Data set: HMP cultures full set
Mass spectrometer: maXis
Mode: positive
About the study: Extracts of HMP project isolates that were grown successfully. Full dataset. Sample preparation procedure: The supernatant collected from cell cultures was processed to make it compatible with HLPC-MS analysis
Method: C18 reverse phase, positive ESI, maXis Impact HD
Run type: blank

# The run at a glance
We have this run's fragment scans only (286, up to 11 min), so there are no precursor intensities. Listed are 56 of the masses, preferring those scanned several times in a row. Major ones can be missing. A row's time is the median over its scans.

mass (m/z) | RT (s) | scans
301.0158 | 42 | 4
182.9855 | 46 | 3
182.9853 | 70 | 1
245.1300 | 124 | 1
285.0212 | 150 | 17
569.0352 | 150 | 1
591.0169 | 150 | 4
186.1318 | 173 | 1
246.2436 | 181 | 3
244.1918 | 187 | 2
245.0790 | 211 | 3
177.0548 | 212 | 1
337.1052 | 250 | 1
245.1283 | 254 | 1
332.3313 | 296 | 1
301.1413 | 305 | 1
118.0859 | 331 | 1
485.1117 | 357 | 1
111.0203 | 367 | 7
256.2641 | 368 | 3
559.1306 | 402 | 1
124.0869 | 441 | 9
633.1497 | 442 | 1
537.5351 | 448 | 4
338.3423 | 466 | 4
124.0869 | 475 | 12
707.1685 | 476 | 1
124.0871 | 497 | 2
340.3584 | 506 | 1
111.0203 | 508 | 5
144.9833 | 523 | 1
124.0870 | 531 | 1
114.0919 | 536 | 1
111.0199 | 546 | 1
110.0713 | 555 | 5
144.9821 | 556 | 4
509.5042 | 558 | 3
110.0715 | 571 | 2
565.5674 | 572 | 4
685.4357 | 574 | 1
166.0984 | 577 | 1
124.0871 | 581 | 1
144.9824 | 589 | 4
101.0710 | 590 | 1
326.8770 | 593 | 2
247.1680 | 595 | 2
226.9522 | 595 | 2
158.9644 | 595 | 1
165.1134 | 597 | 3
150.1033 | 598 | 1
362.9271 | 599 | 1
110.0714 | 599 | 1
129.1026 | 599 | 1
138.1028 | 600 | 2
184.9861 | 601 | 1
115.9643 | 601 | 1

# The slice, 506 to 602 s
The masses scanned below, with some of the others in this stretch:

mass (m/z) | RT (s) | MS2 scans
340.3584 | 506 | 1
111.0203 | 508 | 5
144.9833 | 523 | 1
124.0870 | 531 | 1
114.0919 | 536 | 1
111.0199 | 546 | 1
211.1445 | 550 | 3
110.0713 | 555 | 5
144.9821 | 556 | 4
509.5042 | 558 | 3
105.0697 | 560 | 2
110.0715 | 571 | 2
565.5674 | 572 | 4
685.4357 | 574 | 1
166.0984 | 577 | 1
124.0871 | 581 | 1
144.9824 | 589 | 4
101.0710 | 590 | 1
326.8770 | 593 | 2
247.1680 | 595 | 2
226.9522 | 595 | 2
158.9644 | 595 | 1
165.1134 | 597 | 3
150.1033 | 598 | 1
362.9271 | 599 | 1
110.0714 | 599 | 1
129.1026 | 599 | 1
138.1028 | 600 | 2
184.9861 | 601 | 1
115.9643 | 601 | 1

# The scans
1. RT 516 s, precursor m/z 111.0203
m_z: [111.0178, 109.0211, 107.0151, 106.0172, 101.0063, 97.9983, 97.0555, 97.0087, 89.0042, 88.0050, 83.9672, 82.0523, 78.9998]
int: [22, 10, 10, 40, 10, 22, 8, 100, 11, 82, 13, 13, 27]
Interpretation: Best ion formula, uncertain: C2H8O3P+. A better scan would help confirm this. Some main peaks are unassigned, so the spectrum may be mixed.

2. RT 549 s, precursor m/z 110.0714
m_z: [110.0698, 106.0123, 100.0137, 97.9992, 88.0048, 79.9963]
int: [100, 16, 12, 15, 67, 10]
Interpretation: Best ion formula, uncertain: C5H8N3+.

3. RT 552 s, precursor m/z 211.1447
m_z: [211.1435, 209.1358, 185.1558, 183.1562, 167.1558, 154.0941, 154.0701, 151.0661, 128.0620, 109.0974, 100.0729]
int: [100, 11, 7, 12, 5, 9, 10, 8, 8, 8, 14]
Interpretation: Best ion formula, uncertain: C11H19N2O2+. A better scan would help confirm this.

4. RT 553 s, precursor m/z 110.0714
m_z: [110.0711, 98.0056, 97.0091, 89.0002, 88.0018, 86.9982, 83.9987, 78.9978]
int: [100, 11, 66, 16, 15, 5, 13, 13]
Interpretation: Ion C5H8N3+, likely [M+H]+ of C5H7N3; structure open.

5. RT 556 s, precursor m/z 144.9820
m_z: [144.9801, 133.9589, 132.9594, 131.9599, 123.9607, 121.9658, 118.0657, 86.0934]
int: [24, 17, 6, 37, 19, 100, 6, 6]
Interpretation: Likely inorganic or metal-containing ion.

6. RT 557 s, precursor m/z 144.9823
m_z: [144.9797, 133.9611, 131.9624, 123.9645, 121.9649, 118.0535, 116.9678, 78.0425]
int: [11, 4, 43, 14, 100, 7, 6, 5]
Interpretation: Likely inorganic or metal-containing ion.

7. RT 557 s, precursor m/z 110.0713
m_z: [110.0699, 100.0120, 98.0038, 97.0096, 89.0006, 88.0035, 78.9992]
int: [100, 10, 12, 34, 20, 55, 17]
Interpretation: The ion is C5H8N3+. A better scan would help confirm this.

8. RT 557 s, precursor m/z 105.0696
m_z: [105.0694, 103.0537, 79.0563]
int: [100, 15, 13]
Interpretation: The ion is C8H9+.

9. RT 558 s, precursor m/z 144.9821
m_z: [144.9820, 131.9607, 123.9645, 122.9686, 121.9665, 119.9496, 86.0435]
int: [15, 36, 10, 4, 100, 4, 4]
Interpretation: Likely inorganic or metal-containing ion.

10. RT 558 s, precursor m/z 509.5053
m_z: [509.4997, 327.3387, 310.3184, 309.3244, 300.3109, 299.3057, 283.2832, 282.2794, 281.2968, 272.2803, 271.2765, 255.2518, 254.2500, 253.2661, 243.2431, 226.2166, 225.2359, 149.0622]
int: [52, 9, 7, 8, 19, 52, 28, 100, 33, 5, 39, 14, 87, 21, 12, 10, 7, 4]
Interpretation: The ion is C32H65N2O2+. A better scan would help confirm this.

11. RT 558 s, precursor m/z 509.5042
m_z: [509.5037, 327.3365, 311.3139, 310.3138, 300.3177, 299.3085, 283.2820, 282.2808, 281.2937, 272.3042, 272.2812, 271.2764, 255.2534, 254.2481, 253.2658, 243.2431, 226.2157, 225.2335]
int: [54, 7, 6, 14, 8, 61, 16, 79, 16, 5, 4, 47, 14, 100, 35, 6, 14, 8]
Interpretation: The ion is C32H65N2O2+. A better scan would help confirm this.

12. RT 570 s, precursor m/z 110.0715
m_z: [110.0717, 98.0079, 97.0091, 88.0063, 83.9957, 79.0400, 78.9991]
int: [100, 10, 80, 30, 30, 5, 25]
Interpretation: Best ion formula, uncertain: C5H8N3+. A better scan would help confirm this.

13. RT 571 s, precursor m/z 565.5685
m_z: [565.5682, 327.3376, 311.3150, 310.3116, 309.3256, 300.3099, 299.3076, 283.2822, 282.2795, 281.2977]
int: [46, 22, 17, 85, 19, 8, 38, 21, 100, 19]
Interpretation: [M+H]+ of C36H72N2O2; probably N-[2-(hexadecanoylamino)ethyl]octadecanamide, CCCCCCCCCCCCCCCCCC(=O)NCCNC(=O)CCCCCCCCCCCCCCC or a near isomer.
Annotated peaks:
  565.5682 C36H73N2O2+ (precursor)
  327.3376 C20H43N2O+
  310.3116 C20H40NO+
  309.3256 C20H41N2+
  282.2795 C18H36NO+

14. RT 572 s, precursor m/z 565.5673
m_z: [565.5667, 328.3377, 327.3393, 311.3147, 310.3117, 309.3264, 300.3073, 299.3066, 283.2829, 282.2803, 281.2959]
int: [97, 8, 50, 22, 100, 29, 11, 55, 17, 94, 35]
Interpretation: [M+H]+ of C36H72N2O2; probably N-[2-(hexadecanoylamino)ethyl]octadecanamide, CCCCCCCCCCCCCCCCCC(=O)NCCNC(=O)CCCCCCCCCCCCCCC or a near isomer.
Annotated peaks:
  565.5667 C36H73N2O2+ (precursor)
  310.3117 C20H40NO+
  309.3264 C20H41N2+
  299.3066 C18H39N2O+
  282.2803 C18H36NO+
  281.2959 C18H37N2+

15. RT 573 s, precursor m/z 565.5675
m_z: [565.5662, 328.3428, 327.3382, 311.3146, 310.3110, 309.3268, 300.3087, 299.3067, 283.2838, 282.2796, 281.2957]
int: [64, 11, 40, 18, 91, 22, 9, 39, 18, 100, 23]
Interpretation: [M+H]+ of C36H72N2O2; probably N-[2-(hexadecanoylamino)ethyl]octadecanamide, CCCCCCCCCCCCCCCCCC(=O)NCCNC(=O)CCCCCCCCCCCCCCC or a near isomer.
Annotated peaks:
  565.5662 C36H73N2O2+ (precursor)
  327.3382 C20H43N2O+
  310.3110 C20H40NO+
  309.3268 C20H41N2+
  299.3067 C18H39N2O+
  282.2796 C18H36NO+
  281.2957 C18H37N2+

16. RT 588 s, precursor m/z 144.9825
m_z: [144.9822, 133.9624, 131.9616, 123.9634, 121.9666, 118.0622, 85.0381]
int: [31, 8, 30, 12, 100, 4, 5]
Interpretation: Likely inorganic or metal-containing ion.

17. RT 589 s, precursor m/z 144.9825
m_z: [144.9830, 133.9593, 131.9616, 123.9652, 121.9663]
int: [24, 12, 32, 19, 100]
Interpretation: Likely inorganic or metal-containing ion.

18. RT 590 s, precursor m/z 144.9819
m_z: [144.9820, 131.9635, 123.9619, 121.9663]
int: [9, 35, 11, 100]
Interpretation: Likely inorganic or metal-containing ion.

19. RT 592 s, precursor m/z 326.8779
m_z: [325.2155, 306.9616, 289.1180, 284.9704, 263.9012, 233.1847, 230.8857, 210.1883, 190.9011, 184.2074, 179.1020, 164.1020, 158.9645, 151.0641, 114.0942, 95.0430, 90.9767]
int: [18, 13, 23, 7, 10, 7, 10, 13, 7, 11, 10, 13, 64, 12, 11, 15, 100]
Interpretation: Likely salt cluster ion: C2H4O4Cl2F3Na3K+. A better scan would help confirm this.

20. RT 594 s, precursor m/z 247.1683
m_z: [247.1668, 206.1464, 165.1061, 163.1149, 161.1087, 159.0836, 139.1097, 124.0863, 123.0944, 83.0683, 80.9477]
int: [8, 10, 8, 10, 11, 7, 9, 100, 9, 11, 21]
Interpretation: Best ion formula, uncertain: C12H19N6+.
Annotated peaks:
  247.1668 C12H19N6+ (precursor)
  124.0863 C6H10N3+

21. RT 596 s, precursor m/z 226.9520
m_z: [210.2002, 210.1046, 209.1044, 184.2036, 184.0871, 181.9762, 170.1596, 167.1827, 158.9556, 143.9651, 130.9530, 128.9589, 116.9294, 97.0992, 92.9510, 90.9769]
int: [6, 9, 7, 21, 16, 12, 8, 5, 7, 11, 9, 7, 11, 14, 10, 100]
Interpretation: Likely salt cluster ion. A better scan would help confirm this.

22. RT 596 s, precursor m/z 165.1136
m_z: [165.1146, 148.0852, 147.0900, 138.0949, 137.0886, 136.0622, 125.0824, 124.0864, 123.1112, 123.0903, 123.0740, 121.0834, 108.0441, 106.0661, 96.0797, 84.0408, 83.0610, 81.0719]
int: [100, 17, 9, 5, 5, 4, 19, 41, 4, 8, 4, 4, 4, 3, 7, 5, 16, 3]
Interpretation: Tentative formulas, best first: C8H13N4+, score 0.91. Under C8H13N4+: peaks explained: 125.0824 C5H9N4+, 124.0864 C6H10N3+, 123.0903 C7H11N2+, 96.0797 C6H10N+, 83.0610 C4H7N2+.

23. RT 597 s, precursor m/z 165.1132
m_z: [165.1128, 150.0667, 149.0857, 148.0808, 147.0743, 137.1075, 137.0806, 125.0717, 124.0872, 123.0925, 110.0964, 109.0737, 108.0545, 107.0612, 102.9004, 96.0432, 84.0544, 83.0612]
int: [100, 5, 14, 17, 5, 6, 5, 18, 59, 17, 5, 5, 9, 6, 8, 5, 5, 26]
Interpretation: Best ion formula, uncertain: C8H13N4+.
Annotated peaks:
  165.1128 C8H13N4+ (precursor)
  137.0806 C6H9N4+
  124.0872 C6H10N3+
  123.0925 C7H11N2+
  110.0964 C7H12N+
  108.0545 C5H6N3+
  107.0612 C6H7N2+
  84.0544 C3H6N3+
  83.0612 C4H7N2+

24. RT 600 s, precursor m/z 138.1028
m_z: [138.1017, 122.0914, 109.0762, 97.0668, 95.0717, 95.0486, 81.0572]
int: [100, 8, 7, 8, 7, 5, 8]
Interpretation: Ion C7H12N3+, likely [M+H]+ of C7H11N3; structure open.
Annotated peaks:
  138.1017 C7H12N3+ (precursor)
  109.0762 C6H9N2+
  95.0486 C4H5N3+•
Possible structures for C7H11N3 [M+H]+ (probability):
  5% 3-prop-2-enyl-1,2-dihydropyrimidin-4-imine, C=CCN1CNC=CC1=N
  4% 2-(4-methylpyridazin-3-yl)ethanamine, Cc1ccnnc1CCN
  4% 4-(cyclopropylmethyl)-1-methyltriazole, Cn1cc(CC2CC2)nn1
  87% other

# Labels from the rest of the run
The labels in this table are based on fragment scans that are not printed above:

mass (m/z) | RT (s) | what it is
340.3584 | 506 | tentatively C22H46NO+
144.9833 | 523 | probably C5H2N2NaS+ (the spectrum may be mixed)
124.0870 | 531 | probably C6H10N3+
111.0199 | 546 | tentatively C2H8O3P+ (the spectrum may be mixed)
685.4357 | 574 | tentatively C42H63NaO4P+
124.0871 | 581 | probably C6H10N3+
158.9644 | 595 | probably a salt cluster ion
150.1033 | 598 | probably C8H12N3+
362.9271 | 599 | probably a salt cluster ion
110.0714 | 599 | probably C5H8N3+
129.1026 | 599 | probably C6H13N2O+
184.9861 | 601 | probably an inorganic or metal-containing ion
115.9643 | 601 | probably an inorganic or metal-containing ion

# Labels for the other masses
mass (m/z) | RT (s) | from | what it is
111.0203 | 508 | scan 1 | tentatively C2H8O3P+ (the spectrum may be mixed)
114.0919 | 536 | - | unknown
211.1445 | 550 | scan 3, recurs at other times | tentatively C11H19N2O2+ (perhaps background, or a peak's tail)
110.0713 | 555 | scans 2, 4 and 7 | probably C5H7N3 [M+H]+
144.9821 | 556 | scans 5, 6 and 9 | probably an inorganic or metal-containing ion
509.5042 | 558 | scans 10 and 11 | probably C32H65N2O2+
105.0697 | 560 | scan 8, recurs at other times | probably C8H9+ (perhaps background, or a peak's tail)
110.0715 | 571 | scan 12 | tentatively C5H8N3+
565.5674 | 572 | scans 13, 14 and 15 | likely N-[2-(hexadecanoylamino)ethyl]octadecanamide or an isomer, C36H72N2O2 [M+H]+, usually a lab contaminant
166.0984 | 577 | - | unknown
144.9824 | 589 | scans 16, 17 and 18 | probably an inorganic or metal-containing ion
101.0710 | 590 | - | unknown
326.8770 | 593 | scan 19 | probably a salt cluster ion
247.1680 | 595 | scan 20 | tentatively C12H19N6+
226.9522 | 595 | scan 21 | probably a salt cluster ion
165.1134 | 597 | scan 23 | tentatively C8H13N4+
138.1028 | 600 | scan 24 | probably C7H11N3 [M+H]+